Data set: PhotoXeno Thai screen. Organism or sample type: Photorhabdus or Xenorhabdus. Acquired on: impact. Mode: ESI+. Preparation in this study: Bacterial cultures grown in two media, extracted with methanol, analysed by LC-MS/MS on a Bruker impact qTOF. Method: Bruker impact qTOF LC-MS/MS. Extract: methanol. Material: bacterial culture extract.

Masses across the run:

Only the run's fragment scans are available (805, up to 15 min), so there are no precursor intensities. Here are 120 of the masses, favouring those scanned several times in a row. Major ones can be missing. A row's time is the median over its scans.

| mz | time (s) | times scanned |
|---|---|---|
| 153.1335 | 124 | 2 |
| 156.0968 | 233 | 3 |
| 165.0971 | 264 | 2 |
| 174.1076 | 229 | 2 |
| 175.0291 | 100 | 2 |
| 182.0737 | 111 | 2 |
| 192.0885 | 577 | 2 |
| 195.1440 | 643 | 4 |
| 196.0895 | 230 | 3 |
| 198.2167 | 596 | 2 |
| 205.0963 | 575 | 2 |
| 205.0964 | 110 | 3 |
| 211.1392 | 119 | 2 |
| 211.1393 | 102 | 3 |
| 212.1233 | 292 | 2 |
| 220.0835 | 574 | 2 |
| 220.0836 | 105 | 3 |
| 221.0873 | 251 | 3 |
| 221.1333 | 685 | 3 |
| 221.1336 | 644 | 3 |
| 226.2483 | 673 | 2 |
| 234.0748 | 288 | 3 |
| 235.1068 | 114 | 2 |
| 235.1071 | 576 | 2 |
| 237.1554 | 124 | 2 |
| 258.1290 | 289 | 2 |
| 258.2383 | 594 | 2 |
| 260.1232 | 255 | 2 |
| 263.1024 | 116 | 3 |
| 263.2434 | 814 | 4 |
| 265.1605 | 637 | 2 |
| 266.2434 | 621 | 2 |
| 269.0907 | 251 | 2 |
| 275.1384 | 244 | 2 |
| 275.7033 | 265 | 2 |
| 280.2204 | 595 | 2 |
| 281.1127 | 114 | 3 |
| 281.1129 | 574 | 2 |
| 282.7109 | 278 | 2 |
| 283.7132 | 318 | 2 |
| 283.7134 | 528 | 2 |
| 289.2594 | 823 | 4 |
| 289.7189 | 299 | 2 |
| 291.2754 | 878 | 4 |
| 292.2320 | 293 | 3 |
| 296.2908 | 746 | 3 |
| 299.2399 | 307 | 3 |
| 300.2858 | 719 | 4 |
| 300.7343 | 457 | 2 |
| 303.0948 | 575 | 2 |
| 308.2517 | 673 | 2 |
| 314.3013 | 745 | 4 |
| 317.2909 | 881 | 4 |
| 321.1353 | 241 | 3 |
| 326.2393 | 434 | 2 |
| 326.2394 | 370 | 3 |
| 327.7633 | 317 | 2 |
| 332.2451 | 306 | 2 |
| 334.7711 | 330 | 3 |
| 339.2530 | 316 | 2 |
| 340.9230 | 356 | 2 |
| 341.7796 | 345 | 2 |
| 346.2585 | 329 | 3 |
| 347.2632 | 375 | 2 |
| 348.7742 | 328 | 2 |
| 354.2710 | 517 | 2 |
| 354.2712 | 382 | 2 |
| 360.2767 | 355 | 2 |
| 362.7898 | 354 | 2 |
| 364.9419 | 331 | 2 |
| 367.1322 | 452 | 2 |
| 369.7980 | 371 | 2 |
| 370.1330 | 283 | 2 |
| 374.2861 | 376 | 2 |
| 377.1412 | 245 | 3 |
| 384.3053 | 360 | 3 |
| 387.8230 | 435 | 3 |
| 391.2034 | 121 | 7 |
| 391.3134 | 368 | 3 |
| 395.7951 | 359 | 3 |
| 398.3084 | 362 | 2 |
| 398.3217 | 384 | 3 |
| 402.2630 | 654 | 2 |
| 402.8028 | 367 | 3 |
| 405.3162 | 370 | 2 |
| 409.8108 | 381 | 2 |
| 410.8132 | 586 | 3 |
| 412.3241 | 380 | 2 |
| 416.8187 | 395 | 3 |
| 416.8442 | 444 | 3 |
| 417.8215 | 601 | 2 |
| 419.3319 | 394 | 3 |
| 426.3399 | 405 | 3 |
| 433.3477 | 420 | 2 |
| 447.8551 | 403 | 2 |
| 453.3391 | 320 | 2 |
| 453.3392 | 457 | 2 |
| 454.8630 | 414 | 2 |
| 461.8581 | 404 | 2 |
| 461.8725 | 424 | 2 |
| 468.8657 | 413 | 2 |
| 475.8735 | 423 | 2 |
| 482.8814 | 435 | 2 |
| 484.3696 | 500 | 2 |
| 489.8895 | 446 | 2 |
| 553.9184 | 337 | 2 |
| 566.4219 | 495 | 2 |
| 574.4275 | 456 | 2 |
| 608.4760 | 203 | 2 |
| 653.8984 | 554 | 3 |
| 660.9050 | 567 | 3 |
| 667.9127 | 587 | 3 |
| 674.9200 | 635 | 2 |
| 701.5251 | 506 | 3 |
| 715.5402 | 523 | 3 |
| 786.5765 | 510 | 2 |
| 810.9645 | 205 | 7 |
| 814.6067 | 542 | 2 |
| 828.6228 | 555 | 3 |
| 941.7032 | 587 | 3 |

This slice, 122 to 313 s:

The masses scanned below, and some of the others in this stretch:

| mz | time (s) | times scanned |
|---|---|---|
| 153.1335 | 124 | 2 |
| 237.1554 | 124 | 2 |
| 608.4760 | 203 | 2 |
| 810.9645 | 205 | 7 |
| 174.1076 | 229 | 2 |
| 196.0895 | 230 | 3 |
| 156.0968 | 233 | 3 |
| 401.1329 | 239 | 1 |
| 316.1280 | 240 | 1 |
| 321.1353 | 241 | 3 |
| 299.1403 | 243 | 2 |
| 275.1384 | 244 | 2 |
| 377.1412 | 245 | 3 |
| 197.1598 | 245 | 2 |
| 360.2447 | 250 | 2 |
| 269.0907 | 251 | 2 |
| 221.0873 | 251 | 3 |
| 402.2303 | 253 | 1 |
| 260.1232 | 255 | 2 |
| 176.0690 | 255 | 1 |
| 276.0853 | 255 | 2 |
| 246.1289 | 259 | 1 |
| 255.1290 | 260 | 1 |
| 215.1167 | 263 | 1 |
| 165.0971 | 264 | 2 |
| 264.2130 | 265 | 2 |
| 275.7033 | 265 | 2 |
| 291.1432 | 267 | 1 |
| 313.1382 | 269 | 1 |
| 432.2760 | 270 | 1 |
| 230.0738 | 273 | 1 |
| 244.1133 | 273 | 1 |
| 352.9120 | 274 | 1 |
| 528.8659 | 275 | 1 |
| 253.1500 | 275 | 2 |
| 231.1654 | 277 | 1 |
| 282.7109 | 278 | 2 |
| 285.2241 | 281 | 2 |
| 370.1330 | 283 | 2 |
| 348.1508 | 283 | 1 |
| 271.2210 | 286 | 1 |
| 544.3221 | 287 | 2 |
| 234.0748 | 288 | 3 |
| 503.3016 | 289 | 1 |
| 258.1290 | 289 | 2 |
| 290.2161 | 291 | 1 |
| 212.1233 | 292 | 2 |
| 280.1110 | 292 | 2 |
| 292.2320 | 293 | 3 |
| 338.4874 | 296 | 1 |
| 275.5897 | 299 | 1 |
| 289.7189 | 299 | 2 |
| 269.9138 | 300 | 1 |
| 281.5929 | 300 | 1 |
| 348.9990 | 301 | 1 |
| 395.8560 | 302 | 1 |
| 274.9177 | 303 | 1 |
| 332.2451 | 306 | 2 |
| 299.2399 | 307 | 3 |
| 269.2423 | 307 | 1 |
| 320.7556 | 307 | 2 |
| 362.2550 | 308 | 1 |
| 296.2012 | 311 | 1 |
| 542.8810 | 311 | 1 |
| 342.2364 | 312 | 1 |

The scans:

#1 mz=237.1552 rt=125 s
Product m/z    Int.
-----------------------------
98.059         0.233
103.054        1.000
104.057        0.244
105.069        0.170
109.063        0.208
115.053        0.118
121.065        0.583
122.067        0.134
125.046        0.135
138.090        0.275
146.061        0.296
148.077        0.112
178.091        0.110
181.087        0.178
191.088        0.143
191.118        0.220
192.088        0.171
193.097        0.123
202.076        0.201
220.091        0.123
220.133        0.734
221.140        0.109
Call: Unassigned.

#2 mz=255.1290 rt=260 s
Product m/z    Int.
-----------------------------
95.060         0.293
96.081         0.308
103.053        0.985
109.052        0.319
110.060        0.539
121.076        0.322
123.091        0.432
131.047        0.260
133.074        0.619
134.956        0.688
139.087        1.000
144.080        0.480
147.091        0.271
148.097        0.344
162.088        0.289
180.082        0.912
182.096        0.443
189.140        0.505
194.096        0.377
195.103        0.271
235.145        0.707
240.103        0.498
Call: By mass alone: 96.081 C6H10N+.

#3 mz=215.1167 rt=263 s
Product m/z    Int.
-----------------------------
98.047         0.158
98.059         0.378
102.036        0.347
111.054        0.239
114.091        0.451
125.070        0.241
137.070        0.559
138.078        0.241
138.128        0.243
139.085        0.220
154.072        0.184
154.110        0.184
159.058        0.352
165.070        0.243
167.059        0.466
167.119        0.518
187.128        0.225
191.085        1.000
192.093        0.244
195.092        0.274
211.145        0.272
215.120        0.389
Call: Best ion formula, uncertain: C13H15N2O+. This scan alone may not settle the call.

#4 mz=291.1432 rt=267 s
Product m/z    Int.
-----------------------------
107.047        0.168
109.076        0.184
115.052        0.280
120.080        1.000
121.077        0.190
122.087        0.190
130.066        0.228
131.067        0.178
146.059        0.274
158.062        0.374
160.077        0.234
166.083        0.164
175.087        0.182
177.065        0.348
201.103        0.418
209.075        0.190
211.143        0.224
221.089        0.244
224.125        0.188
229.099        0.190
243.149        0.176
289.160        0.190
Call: By mass alone: 109.076 C6H9N2+.

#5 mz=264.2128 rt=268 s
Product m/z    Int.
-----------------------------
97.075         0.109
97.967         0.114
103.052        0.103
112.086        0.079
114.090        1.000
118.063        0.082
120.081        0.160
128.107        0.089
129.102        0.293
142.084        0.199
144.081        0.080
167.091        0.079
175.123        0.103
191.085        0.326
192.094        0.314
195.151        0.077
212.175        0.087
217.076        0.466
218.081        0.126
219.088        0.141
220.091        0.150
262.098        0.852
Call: Not annotated.

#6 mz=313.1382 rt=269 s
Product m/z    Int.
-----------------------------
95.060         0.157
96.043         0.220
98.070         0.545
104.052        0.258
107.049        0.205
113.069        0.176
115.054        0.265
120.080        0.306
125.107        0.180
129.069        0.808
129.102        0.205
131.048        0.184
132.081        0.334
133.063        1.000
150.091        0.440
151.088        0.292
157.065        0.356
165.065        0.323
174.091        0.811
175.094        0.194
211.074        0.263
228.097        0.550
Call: Neutral losses: C6H10O5 to 151.088.

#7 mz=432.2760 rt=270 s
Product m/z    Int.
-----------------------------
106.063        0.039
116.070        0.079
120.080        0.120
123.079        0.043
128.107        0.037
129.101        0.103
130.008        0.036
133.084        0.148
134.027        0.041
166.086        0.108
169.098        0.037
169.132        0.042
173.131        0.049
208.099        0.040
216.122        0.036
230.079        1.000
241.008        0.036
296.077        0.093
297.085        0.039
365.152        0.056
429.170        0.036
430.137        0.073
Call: Best ion formula, uncertain: C18H42NO10+. This scan alone may not settle the call.

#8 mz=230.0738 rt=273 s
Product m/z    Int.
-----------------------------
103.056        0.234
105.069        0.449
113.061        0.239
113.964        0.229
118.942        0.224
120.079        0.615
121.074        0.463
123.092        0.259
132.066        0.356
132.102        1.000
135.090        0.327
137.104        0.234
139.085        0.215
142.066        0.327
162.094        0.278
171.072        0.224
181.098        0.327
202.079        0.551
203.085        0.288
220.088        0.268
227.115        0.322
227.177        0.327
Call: Neutral losses: CO to 202.079.

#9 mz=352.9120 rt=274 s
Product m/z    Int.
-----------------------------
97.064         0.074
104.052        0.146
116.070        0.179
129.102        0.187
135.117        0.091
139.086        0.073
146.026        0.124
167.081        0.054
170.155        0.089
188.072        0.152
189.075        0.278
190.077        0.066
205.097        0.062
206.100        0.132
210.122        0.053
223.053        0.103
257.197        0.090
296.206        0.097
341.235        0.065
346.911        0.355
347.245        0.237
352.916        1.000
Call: By mass alone: 135.117 C10H15+, 116.070 C5H10NO2+.

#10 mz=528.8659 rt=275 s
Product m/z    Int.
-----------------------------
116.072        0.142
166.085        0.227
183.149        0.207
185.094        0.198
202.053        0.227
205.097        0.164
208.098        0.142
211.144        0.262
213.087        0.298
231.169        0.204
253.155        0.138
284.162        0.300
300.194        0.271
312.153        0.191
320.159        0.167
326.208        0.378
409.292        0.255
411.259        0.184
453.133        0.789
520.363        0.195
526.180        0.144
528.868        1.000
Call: By mass alone: 116.072 C5H10NO2+.

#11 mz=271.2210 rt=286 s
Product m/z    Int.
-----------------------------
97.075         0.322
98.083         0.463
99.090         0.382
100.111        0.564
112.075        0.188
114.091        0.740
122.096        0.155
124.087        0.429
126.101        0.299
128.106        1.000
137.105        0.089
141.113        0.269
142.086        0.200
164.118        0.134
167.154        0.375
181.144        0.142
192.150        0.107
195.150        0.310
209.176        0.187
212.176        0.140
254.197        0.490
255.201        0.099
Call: By mass alone: 167.154 C10H19N2+, 100.111 C6H14N+, 99.090 C5H11N2+.

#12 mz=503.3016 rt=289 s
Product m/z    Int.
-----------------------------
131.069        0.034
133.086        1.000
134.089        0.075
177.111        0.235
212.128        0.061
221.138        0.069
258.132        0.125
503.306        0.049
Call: Likely undecaethylene glycol, OCCOCCOCCOCCOCCOCCOCCOCCOCCOCCOCCO (C22H46O12, [M+H]+). (p = 0.82). Likely class: Organooxygen compounds.
Peak assignments: 503.306: precursor | 221.138: C10H21O5+ | 177.111: C8H17O4+ | 133.086: C6H13O3+
Possible structures for C22H46O12 [M+H]+ (probability): undecaethylene glycol, OCCOCCOCCOCCOCCOCCOCCOCCOCCOCCOCCO (0.82) | not listed (0.18)

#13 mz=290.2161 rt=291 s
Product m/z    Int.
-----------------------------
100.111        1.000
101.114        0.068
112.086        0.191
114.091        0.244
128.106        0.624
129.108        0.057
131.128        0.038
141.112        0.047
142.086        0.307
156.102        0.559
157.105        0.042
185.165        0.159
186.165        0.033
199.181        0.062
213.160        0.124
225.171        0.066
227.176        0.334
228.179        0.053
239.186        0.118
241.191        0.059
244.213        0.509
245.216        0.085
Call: Neutral losses: CH2O2 to 244.213. By mass alone: 100.111 C6H14N+.

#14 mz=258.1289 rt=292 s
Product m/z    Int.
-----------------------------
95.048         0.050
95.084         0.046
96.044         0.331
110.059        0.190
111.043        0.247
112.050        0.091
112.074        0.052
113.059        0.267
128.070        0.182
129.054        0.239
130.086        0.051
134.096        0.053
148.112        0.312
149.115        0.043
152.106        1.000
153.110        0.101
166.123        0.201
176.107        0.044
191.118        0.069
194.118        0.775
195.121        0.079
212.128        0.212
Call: Likely formula C12H19NO5 ([M+H]+, ion C12H20NO5+). (p = 0.73).
Peak assignments: 212.128: C11H18NO3+ (loss of CH2O2) | 194.118: C11H16NO2+ (loss of CH2O2 + H2O) | 176.107: C11H14NO+ | 166.123: C10H16NO+ (loss of C2H4O4) | 152.106: C9H14NO+ (loss of C3H6O4) | 148.112: C10H14N+ (loss of C2H6O5) | 134.096: C9H12N+ (loss of C3H8O5) | 130.086: C6H12NO2+ (loss of C6H8O3) | 129.054: C6H9O3+ (loss of C6H11NO2) | 128.070: C6H10NO2+ (loss of C6H10O3) | 113.059: C6H9O2+ (loss of C6H11NO3) | 112.074: C6H10NO+ (loss of C6H10O4) | 111.043: C6H7O2+ (loss of C6H13NO3) | 110.059: C6H8NO+ (loss of C6H12O4) | 96.044: C5H6NO+ (loss of C7H14O4) | 95.084: C7H11+ (loss of C5H9NO5) | 95.048: C6H7O+ (loss of C6H13NO4)

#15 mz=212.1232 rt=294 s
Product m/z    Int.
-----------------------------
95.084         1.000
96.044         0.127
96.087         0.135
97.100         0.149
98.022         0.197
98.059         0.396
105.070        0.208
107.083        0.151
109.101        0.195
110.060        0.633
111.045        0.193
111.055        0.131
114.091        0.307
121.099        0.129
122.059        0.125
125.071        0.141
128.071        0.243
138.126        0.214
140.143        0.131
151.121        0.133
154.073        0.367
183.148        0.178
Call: By mass alone: 140.143 C9H18N+, 109.101 C8H13+, 97.100 C7H13+.

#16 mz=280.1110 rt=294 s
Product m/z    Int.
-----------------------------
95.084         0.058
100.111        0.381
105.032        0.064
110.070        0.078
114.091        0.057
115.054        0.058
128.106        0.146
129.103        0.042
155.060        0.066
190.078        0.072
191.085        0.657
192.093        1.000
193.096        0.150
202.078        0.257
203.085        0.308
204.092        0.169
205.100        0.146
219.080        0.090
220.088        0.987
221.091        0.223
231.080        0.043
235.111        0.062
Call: Appears at about the same time as scan 14, and the two masses fit one molecule, C12H19NO5, as [M+H]+ there and [M+Na]+ here. So this ion is probably C12H19NNaO5+.

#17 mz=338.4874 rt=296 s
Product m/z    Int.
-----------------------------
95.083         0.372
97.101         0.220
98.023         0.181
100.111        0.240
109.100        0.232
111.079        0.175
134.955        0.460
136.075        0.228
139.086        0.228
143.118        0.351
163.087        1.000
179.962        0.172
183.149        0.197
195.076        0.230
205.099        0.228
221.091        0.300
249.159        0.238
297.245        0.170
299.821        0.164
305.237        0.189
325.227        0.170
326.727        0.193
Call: By mass alone: 100.111 C6H14N+, 97.101 C7H13+.

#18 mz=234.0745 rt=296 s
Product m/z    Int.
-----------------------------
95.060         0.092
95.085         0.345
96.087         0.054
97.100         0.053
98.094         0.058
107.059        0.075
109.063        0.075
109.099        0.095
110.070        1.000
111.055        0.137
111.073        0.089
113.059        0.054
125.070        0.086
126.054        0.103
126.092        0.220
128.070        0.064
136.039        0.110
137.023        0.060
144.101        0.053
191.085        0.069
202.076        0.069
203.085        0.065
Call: Best ion formula, uncertain: C12H12NO4+. This scan alone may not settle the call. Some main peaks are unassigned, so the spectrum may be mixed.

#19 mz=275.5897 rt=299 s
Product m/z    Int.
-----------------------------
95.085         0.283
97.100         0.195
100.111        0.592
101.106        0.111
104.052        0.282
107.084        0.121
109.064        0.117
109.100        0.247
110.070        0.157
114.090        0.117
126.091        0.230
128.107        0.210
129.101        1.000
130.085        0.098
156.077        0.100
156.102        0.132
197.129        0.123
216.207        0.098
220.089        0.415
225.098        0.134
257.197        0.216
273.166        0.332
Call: No confident match or formula.

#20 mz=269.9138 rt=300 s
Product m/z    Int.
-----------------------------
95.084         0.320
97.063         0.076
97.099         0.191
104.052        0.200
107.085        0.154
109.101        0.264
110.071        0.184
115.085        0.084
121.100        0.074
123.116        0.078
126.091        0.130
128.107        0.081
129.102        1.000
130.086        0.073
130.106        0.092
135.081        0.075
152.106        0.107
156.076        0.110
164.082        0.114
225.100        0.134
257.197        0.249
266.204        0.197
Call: Unassigned.

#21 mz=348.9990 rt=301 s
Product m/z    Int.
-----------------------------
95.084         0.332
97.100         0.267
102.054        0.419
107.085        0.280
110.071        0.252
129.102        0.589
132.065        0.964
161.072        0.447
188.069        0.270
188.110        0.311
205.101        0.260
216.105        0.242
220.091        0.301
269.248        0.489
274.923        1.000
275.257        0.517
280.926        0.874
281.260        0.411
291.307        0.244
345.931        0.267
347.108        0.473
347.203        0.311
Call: By mass alone: 102.054 C4H8NO2+, 97.100 C7H13+.

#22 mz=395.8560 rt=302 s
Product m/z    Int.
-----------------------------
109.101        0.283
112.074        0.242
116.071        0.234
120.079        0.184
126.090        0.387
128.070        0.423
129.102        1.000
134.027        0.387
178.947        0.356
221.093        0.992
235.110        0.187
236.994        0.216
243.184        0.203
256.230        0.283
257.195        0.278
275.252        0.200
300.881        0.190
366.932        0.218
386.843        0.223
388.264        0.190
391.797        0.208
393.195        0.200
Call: By mass alone: 116.071 C5H10NO2+.

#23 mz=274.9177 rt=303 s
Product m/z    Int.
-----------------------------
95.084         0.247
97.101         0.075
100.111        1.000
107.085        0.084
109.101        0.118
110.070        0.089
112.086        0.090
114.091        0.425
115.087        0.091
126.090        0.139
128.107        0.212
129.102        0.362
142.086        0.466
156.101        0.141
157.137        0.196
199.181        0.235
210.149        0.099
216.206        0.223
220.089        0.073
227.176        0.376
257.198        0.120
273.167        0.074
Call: Not annotated.

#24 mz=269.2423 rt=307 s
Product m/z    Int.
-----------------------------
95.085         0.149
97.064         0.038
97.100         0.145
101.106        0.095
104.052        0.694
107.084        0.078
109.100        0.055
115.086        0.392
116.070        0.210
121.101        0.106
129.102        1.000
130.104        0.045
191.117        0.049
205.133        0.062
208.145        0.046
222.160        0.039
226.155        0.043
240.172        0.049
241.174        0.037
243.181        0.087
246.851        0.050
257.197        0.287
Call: Not annotated.

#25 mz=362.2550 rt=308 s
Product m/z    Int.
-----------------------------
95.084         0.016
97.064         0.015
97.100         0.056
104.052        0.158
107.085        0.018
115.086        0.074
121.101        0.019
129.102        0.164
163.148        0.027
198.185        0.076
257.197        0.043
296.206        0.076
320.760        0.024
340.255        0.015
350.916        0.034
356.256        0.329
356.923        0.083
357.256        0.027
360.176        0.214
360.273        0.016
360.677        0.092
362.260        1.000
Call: By mass alone: 163.148 C12H19+, 115.086 C5H11N2O+, 97.100 C7H13+.

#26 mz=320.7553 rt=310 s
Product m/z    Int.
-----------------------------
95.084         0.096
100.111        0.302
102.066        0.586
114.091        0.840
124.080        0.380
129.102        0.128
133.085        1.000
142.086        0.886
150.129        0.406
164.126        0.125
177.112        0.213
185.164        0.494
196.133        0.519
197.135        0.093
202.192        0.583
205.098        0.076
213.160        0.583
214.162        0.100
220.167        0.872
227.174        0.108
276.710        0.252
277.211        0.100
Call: By mass alone: 100.111 C6H14N+.

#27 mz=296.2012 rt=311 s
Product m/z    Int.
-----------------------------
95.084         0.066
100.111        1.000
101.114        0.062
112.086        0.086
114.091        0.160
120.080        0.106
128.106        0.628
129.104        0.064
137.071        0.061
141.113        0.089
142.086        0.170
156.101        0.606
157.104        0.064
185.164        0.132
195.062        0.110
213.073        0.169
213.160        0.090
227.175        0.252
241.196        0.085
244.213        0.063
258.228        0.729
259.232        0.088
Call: By mass alone: 100.111 C6H14N+.

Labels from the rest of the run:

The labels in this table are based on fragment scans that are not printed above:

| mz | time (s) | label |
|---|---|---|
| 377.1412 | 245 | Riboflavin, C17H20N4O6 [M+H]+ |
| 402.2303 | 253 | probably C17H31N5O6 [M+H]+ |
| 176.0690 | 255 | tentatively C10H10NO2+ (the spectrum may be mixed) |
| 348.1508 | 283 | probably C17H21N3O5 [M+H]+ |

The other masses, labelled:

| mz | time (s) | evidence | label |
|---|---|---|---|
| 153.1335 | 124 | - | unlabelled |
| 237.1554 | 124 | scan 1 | unlabelled |
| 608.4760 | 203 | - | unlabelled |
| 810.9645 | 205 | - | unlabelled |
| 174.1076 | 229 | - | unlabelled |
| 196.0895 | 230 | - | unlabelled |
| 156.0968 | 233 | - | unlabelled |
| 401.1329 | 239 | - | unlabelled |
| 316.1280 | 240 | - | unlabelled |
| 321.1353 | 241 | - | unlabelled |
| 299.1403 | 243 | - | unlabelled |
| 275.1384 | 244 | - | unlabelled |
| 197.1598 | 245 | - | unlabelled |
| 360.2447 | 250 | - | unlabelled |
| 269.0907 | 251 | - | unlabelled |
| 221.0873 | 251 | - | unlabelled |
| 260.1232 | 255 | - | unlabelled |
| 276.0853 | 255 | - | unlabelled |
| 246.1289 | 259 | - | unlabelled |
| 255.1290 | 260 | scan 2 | unlabelled |
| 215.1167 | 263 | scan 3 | tentatively C13H15N2O+ |
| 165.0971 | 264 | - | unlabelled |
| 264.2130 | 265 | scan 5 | unlabelled |
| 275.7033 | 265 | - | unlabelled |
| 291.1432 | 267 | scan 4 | unlabelled |
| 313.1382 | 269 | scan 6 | unlabelled |
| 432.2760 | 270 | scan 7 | tentatively C18H42NO10+ |
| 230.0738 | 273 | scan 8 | unlabelled |
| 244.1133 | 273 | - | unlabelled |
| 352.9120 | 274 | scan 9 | unlabelled |
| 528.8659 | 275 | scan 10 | unlabelled |
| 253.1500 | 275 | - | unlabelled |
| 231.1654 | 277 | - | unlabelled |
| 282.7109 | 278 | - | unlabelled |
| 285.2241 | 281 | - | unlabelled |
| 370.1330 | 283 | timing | probably [M+Na]+ of the molecule that gives 348.1508 (C17H21N3O5) |
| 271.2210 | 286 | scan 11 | unlabelled |
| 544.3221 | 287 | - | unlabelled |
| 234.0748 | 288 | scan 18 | tentatively C12H12NO4+ (the spectrum may be mixed) |
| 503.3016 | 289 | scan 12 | likely undecaethylene glycol, C22H46O12 [M+H]+, usually a lab contaminant |
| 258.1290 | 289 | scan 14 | probably C12H19NO5 [M+H]+ |
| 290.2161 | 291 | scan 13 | unlabelled |
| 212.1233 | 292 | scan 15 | unlabelled |
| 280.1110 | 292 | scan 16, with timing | probably [M+Na]+ of the molecule that gives 258.1290 (C12H19NO5) |
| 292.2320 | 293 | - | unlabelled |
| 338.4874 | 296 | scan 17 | unlabelled |
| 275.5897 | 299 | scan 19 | unlabelled |
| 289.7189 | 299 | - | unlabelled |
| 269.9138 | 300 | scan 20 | unlabelled |
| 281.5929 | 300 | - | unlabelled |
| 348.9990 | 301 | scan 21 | unlabelled |
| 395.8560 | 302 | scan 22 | unlabelled |
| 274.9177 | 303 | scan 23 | unlabelled |
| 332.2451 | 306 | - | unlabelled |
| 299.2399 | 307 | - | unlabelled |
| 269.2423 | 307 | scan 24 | unlabelled |
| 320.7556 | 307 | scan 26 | unlabelled |
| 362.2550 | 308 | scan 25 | unlabelled |
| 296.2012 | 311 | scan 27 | unlabelled |
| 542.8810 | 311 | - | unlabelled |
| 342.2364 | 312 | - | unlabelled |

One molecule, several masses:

- At 283 s, 2 masses probably come from one molecule, C17H21N3O5: 348.1508 [M+H]+ and 370.1330 [M+Na]+.
- At 289 s, 2 masses probably come from one molecule, C12H19NO5: 258.1290 [M+H]+ and 280.1110 [M+Na]+.